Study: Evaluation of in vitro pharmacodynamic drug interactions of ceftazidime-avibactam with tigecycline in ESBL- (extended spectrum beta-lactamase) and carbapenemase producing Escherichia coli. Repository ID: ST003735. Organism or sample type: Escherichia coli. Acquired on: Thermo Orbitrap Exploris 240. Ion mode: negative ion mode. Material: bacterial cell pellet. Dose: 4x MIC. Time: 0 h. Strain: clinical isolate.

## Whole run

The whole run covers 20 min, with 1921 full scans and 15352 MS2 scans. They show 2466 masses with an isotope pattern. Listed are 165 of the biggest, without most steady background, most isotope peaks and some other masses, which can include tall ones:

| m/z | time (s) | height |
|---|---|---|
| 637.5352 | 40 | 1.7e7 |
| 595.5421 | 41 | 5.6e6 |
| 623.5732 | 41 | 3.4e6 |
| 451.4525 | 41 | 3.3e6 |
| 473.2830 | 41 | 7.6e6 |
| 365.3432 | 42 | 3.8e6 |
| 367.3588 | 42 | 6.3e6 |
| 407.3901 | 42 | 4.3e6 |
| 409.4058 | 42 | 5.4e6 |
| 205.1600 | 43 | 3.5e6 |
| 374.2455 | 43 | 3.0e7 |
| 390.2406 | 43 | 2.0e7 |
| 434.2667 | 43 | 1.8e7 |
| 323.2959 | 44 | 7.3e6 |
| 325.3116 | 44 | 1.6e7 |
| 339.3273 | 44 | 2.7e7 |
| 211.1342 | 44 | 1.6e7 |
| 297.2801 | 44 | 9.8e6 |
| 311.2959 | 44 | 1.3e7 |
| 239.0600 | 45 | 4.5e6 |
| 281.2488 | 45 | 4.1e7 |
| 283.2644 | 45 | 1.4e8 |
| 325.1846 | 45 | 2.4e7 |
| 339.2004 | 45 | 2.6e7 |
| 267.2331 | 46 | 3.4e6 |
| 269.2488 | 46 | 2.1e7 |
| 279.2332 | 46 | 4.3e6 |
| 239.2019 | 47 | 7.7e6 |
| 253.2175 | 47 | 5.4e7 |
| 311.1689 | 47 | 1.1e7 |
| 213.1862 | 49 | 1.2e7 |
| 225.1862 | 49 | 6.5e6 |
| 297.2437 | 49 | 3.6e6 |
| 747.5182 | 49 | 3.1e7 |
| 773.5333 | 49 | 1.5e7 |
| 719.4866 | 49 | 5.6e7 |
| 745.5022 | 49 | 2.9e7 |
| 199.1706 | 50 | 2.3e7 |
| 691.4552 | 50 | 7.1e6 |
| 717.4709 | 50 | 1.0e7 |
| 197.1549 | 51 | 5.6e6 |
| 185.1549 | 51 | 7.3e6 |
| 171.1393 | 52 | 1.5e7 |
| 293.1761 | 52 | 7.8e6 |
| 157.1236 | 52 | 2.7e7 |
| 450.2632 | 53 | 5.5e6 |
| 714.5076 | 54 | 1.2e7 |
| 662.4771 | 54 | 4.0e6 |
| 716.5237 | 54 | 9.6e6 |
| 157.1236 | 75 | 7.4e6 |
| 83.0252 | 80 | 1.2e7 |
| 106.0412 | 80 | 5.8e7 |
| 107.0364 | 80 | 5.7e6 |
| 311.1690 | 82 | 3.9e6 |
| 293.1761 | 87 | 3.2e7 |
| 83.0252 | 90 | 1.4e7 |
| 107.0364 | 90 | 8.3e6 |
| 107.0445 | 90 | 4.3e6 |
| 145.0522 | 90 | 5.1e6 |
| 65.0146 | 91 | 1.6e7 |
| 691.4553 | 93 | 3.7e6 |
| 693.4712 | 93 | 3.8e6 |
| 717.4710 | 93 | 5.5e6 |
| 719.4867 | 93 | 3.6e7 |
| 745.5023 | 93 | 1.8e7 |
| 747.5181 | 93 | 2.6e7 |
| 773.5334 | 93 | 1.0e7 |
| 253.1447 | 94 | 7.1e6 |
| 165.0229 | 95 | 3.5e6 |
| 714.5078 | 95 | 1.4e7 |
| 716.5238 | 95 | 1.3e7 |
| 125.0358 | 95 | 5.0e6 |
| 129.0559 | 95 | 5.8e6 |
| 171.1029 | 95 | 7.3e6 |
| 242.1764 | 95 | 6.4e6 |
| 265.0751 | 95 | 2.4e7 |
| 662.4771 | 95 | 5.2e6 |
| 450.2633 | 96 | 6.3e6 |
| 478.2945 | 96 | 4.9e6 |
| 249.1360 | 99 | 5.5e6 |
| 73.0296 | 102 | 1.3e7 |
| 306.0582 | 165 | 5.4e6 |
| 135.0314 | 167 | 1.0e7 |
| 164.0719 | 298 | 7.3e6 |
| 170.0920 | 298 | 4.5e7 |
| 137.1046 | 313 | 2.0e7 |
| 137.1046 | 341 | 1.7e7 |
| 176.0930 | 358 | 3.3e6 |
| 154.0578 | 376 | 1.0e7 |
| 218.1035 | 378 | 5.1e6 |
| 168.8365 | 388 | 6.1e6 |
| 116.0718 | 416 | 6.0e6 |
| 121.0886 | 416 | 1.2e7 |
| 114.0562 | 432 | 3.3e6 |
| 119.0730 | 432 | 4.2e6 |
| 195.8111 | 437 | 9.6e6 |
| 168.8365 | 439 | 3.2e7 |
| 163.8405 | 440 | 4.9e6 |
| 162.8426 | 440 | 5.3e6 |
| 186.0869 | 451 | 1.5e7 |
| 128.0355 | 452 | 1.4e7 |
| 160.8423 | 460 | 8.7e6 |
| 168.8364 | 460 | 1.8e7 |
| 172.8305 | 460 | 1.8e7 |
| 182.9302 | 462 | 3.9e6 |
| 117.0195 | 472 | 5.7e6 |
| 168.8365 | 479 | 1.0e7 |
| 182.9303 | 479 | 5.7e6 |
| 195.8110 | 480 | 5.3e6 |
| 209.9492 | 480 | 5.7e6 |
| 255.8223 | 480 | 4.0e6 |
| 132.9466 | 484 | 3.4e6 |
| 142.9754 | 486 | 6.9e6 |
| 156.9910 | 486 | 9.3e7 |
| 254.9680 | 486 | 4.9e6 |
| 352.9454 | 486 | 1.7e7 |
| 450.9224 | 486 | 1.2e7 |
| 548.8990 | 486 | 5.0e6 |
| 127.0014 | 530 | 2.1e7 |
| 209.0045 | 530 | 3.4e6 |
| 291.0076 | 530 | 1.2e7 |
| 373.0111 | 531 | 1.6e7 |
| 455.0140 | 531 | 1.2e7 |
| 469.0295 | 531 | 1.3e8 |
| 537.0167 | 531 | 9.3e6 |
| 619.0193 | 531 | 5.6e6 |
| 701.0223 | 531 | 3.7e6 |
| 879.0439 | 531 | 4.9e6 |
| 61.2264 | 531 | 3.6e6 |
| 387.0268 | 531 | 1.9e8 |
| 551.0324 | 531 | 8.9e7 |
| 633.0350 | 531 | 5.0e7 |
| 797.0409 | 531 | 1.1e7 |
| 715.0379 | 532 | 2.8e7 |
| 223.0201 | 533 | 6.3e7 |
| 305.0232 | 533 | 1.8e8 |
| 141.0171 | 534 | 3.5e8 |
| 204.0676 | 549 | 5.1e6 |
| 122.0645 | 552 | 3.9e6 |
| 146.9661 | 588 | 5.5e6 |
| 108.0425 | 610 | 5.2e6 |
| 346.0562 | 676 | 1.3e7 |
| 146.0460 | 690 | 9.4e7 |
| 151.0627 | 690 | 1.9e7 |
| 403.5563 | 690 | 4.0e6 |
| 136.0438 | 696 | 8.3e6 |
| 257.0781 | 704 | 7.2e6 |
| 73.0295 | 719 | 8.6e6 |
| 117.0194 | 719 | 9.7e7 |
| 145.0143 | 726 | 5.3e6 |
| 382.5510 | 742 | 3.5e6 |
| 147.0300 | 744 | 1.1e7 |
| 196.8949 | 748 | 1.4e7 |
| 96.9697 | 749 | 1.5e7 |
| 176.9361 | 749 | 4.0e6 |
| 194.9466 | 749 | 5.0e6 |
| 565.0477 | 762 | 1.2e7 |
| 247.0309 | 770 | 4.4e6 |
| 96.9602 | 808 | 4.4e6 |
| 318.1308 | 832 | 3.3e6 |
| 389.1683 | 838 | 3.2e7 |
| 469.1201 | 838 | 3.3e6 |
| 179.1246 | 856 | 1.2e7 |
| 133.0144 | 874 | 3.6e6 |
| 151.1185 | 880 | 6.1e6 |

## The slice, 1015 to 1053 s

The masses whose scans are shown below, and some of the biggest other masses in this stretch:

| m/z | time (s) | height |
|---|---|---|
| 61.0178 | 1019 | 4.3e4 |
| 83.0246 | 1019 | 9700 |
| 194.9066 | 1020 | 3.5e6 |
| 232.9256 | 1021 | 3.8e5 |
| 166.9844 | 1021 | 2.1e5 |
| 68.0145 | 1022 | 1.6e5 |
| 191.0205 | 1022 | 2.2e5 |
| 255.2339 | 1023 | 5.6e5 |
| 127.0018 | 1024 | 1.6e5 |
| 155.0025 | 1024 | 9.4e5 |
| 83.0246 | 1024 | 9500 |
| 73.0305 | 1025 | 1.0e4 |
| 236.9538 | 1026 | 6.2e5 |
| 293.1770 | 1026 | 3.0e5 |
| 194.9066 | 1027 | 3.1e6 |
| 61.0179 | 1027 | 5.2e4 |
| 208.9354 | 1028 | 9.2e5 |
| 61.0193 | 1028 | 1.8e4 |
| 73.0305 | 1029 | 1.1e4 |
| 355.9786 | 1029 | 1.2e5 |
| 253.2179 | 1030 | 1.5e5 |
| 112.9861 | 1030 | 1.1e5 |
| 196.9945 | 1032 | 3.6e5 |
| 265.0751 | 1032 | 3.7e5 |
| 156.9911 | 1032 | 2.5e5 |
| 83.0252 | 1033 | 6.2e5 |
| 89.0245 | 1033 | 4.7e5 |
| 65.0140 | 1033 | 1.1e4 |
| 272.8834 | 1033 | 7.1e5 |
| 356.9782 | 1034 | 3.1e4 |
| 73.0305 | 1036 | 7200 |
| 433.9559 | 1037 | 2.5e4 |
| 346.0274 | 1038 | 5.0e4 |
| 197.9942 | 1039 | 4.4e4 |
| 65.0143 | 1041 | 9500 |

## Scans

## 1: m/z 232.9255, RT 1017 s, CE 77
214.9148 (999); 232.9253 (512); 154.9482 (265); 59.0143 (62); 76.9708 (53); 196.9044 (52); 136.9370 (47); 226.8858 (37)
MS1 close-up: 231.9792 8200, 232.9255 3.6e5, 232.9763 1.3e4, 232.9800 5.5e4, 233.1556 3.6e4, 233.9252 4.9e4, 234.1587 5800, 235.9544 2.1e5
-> Likely inorganic or metal-containing ion.

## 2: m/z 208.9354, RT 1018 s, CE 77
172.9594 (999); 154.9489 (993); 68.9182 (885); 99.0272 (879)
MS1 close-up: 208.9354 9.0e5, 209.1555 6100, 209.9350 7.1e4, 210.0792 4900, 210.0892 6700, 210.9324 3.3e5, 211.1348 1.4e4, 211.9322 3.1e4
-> Likely inorganic or metal-containing ion.

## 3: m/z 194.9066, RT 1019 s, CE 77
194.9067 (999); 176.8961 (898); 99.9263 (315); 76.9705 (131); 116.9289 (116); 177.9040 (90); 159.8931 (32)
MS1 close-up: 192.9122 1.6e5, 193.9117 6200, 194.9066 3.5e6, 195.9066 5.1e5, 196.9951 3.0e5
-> Likely inorganic or metal-containing ion.

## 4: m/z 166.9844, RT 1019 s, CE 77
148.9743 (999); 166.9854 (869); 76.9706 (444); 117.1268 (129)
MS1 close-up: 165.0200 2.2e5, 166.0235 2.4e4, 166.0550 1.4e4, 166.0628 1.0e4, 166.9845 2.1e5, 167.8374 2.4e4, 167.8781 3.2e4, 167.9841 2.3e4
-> Likely inorganic or metal-containing ion.

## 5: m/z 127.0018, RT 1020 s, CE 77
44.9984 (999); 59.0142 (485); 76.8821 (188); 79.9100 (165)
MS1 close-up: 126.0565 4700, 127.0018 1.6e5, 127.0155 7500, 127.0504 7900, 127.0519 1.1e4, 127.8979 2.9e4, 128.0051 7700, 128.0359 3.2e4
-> Probably not a sample metabolite as such: salt cluster ion, C3H4O4Na-.

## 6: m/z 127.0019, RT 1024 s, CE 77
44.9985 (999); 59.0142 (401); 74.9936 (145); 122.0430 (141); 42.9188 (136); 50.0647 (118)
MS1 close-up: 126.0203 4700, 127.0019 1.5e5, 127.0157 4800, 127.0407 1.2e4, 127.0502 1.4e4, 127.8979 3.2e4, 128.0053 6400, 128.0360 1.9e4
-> Probably not a sample metabolite as such: salt cluster ion, C3H4O4Na-.

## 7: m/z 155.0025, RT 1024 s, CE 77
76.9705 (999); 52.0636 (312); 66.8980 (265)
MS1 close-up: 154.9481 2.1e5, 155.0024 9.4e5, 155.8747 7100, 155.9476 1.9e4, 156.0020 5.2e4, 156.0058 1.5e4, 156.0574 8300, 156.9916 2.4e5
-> Tentative composition C3H7O5S-. A better scan would help confirm this.
Chance of each structure for C3H8O5S [M-H]-: methyl 2,2-dihydroxyethanesulfonate, COS(=O)(=O)CC(O)O 11%; 2-hydroxypropan-2-yl hydrogen sulfate, CC(C)(O)OS(=O)(=O)O 3%; 2,3-dihydroxypropyl hydrogen sulfite, O=S(O)OCC(O)CO 3%; something else 83%
Annotated peaks: 76.9705 CHO2S- loss of C2H6O3

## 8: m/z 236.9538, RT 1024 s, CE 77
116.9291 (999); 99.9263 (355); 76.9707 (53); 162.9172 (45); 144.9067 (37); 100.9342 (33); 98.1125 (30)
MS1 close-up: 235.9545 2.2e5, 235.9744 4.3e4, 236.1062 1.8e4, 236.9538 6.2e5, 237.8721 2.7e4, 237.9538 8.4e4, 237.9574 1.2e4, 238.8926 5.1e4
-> Likely inorganic or metal-containing ion. A better scan would help confirm this.

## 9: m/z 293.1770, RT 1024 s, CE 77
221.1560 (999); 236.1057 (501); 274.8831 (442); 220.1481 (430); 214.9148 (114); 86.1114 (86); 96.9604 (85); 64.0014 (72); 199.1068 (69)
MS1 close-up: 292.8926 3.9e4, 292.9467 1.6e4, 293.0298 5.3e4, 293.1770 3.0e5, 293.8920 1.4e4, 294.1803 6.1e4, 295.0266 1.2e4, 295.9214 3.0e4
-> Ion formula C17H25O4-; adduct and structure open. A better scan would help confirm this.

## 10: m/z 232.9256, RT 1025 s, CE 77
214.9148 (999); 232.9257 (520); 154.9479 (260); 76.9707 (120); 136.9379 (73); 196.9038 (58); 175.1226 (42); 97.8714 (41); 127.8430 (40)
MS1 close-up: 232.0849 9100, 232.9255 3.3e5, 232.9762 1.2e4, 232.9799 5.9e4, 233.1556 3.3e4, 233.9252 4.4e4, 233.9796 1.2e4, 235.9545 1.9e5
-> Likely inorganic or metal-containing ion.

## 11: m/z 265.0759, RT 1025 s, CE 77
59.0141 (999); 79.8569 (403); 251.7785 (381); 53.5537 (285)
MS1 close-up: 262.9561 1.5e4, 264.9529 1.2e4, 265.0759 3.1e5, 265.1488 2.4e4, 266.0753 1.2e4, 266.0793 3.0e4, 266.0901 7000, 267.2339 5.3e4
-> Tentative composition C10H17O6S-. A better scan would help confirm this. Much of the strong signal is not assigned to this ion.

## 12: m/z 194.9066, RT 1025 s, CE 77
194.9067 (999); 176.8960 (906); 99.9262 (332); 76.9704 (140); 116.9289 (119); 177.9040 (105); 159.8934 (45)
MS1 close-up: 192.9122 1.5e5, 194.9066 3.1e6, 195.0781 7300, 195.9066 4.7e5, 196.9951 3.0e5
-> Likely inorganic or metal-containing ion.

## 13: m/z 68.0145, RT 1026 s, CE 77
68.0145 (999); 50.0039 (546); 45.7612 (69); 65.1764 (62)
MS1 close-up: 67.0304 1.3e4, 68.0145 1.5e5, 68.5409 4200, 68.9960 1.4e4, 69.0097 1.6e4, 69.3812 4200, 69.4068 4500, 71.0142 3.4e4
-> C3H2NO-; most likely C3H3NO as [M-H]-. No structure assigned. A better scan would help confirm this.
Annotated peaks: 50.0039 C3N- loss of H2O; 68.0145 C3H2NO- (precursor)

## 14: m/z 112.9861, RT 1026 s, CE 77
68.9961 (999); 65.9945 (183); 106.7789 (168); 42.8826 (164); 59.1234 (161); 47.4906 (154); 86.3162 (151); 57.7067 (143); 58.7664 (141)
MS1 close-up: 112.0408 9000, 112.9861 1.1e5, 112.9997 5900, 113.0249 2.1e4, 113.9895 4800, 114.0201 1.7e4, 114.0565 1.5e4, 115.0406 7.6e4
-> Ion formula C2F3O2-; adduct and structure open. A better scan would help confirm this. Much of the strong signal is not assigned to this ion.

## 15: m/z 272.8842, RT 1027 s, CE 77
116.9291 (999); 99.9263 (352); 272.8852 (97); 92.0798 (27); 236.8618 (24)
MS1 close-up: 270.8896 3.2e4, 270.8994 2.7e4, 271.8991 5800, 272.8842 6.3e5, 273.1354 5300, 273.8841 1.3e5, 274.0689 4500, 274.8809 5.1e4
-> Likely inorganic or metal-containing ion. A better scan would help confirm this.

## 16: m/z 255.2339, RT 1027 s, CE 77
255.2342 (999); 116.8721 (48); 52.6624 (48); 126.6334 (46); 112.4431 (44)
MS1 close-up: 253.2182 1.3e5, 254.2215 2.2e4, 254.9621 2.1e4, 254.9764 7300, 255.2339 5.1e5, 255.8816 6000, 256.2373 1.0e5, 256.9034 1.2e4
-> Ion formula C16H31O2-; adduct and structure open. A better scan would help confirm this.

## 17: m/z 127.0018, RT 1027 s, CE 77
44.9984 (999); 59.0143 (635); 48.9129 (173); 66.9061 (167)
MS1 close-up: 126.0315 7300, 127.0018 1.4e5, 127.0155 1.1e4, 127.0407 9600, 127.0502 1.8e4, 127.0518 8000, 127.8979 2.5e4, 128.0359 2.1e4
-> Probably not a sample metabolite as such: salt cluster ion, C3H4O4Na-.

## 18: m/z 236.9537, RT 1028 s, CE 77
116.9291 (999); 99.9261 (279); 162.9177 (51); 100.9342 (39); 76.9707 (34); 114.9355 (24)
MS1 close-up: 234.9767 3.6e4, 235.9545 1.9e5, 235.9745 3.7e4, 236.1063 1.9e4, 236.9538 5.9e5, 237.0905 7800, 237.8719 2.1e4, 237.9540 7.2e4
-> Likely metal adduct ion.

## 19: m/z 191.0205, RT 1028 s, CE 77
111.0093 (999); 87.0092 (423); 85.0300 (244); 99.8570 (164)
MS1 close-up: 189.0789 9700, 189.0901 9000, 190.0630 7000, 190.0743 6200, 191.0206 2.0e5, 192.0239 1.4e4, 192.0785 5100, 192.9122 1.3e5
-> [M-H]- of C6H8O7; probably Citric acid, O=C(O)CC(O)(CC(=O)O)C(=O)O or a near isomer. Likely class: Carboxylic acids and derivatives.
Chance of each structure for C6H8O7 [M-H]-: Citric acid, O=C(O)CC(O)(CC(=O)O)C(=O)O 45%; something else 55%
Annotated peaks: 85.0300 C4H5O2-; 87.0092 C3H3O3-; 111.0093 C5H3O3- loss of CH4O4

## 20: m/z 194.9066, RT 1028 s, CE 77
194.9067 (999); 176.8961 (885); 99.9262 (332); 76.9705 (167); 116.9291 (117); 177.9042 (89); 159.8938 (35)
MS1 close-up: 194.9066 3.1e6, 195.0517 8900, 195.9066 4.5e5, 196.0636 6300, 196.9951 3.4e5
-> Likely inorganic or metal-containing ion.

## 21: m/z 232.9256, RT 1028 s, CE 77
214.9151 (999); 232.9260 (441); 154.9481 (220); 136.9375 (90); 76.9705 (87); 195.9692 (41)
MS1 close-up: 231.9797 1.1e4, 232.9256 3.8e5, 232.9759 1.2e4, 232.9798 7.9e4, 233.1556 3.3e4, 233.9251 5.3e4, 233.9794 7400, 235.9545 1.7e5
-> Likely inorganic or metal-containing ion.

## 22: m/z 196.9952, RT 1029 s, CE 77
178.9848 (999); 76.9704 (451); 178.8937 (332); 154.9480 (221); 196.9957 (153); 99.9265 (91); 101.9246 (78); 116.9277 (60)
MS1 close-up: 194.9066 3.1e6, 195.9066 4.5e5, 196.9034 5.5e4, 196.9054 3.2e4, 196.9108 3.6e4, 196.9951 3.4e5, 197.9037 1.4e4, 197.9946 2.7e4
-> Likely inorganic or metal-containing ion.

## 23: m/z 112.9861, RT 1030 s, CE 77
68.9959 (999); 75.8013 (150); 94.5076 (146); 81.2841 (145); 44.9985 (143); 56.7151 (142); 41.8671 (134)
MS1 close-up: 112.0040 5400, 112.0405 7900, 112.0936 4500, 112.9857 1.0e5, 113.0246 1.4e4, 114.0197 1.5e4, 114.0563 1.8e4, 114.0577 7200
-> Tentatively Trifluoroacetic acid, O=C(O)C(F)(F)F or a related isomer (C2HF3O2, [M-H]-). Likely class: Carboxylic acids and derivatives.
Chance of each structure for C2HF3O2 [M-H]-: Trifluoroacetic acid, O=C(O)C(F)(F)F 49%; something else 51%
Annotated peaks: 68.9959 CF3- loss of CO2

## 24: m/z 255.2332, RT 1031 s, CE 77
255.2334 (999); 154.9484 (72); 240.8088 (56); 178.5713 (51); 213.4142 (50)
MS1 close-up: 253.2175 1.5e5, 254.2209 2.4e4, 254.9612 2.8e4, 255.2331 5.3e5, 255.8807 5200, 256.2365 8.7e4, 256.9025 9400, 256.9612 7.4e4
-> Ion formula C16H31O2-; adduct and structure open. A better scan would help confirm this.

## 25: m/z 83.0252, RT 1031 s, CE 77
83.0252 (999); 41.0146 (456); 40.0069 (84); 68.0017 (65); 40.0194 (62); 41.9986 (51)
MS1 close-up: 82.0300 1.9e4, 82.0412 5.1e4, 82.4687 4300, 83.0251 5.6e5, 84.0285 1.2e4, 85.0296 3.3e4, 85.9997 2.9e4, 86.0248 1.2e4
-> C3H3N2O-; most likely C3H4N2O as [M-H]-. No structure assigned.
Chance of each structure for C3H4N2O [M-H]-: N-cyanoacetamide, CC(=O)NC#N 43%; something else 57%
Annotated peaks: 40.0194 C2H2N- loss of HNCO; 41.9986 CNO- loss of C2H3N; 68.0017 C2N2O-•; 83.0252 C3H3N2O- (precursor)

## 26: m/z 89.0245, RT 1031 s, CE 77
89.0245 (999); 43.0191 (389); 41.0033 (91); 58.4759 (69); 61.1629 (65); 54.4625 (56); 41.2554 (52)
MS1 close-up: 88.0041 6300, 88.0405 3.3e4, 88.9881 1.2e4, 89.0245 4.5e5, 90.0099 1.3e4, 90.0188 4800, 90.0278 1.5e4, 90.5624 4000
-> Ion formula C3H5O3-; adduct and structure open.
Annotated peaks: 41.0033 C2HO- loss of CH4O2; 43.0191 C2H3O- loss of CH2O2; 89.0245 C3H5O3- (precursor)

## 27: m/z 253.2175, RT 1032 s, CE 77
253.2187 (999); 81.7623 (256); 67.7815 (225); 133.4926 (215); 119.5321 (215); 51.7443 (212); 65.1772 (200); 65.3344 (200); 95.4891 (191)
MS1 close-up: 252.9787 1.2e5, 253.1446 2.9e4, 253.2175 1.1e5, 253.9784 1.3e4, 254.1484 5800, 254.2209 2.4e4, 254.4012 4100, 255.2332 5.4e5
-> Tentative composition C16H29O2-. A better scan would help confirm this. Much of the strong signal is not assigned to this ion. The spectrum may be mixed.

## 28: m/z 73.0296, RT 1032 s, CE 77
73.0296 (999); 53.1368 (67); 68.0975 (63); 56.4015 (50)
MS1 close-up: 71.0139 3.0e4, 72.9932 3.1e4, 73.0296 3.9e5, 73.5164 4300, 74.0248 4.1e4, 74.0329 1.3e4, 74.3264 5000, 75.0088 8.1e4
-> Ion formula C3H5O2-; adduct and structure open. A better scan would help confirm this.

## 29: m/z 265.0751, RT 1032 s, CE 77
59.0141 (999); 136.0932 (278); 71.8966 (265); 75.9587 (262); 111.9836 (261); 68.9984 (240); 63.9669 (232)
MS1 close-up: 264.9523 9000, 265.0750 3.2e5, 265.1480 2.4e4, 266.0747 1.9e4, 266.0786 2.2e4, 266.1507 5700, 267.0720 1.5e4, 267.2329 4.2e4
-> Tentative composition C10H17O6S-. A better scan would help confirm this.
Annotated peaks: 59.0141 C2H3O2-; 68.9984 C3HO2-

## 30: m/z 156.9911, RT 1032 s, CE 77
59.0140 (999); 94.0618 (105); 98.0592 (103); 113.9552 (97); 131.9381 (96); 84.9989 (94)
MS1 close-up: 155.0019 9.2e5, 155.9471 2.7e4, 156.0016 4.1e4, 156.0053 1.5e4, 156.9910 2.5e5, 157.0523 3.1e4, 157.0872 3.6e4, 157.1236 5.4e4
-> Losses from the precursor: H3PO4 to 59.0140.

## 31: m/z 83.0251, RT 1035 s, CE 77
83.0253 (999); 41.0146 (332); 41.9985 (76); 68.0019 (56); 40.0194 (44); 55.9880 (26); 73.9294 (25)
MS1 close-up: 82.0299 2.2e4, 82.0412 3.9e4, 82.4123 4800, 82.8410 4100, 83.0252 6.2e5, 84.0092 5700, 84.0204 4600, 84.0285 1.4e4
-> C3H3N2O-; most likely C3H4N2O as [M-H]-. No structure assigned.
Chance of each structure for C3H4N2O [M-H]-: N-cyanoacetamide, CC(=O)NC#N 31%; something else 69%
Annotated peaks: 40.0194 C2H2N- loss of HNCO; 41.9985 CNO- loss of C2H3N; 68.0019 C2N2O-•; 83.0253 C3H3N2O- (precursor)

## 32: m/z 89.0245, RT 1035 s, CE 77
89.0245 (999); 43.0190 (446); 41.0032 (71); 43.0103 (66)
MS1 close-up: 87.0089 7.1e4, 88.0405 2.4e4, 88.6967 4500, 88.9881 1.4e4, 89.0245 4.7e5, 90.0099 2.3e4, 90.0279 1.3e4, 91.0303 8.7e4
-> Ion formula C3H5O3-; adduct and structure open. Likely class: Hydroxy acids and derivatives.
Annotated peaks: 41.0032 C2HO- loss of CH4O2; 43.0190 C2H3O- loss of CH2O2; 89.0245 C3H5O3- (precursor)

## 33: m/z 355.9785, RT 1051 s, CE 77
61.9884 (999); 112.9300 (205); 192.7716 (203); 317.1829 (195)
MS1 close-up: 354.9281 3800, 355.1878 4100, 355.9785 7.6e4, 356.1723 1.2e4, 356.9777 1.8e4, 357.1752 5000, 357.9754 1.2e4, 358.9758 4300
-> Tentative composition C9H11ClN3O6S2-.
Annotated peaks: 112.9300 CH2ClS2-

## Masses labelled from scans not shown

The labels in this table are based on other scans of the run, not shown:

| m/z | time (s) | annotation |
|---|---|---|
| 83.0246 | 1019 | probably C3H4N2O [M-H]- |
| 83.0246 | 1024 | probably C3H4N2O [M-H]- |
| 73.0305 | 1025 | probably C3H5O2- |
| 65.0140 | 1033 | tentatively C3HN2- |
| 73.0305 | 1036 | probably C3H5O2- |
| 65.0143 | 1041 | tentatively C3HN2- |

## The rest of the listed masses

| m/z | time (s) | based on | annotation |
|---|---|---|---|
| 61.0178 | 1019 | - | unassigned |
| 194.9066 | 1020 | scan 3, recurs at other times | probably an inorganic or metal-containing ion (perhaps background, or a peak's tail) |
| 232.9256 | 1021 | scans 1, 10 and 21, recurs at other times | probably an inorganic or metal-containing ion (perhaps background, or a peak's tail) |
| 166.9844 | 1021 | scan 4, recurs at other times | probably an inorganic or metal-containing ion (perhaps background, or a peak's tail) |
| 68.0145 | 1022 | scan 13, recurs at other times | probably C3H3NO [M-H]- (perhaps background, or a peak's tail) |
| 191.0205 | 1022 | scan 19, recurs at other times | likely Citric acid or an isomer, C6H8O7 [M-H]- (perhaps background, or a peak's tail) |
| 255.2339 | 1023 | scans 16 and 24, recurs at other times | probably C16H31O2- (perhaps background, or a peak's tail) |
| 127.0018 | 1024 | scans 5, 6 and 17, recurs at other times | probably a salt cluster ion (perhaps background, or a peak's tail) |
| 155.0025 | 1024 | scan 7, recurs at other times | tentatively C3H7O5S- (perhaps background, or a peak's tail) |
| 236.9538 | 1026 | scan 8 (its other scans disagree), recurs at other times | probably an inorganic or metal-containing ion (perhaps background, or a peak's tail) |
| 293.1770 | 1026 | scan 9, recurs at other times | probably C17H25O4- (perhaps background, or a peak's tail) |
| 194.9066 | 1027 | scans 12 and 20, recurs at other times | probably an inorganic or metal-containing ion (perhaps background, or a peak's tail) |
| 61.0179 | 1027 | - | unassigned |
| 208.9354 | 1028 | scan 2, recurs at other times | probably an inorganic or metal-containing ion (perhaps background, or a peak's tail) |
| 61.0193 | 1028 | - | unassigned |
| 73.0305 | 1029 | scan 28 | probably C3H5O2- |
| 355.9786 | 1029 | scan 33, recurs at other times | tentatively C9H11ClN3O6S2- (perhaps background, or a peak's tail) |
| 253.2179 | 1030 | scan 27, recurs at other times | tentatively C16H29O2- (the spectrum may be mixed) (perhaps background, or a peak's tail) |
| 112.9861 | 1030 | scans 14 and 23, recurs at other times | tentatively Trifluoroacetic acid or an isomer, C2HF3O2 [M-H]-, usually a lab contaminant (perhaps background, or a peak's tail) |
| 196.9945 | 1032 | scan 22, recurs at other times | probably an inorganic or metal-containing ion (perhaps background, or a peak's tail) |
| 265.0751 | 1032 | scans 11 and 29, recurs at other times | tentatively C10H17O6S- (the spectrum may be mixed) (perhaps background, or a peak's tail) |
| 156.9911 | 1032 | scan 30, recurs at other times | unassigned (perhaps background, or a peak's tail) |
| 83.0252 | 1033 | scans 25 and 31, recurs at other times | probably C3H4N2O [M-H]- (perhaps background, or a peak's tail) |
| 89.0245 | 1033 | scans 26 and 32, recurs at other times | C3H5O3- (perhaps background, or a peak's tail) |
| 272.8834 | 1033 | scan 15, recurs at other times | probably an inorganic or metal-containing ion (perhaps background, or a peak's tail) |
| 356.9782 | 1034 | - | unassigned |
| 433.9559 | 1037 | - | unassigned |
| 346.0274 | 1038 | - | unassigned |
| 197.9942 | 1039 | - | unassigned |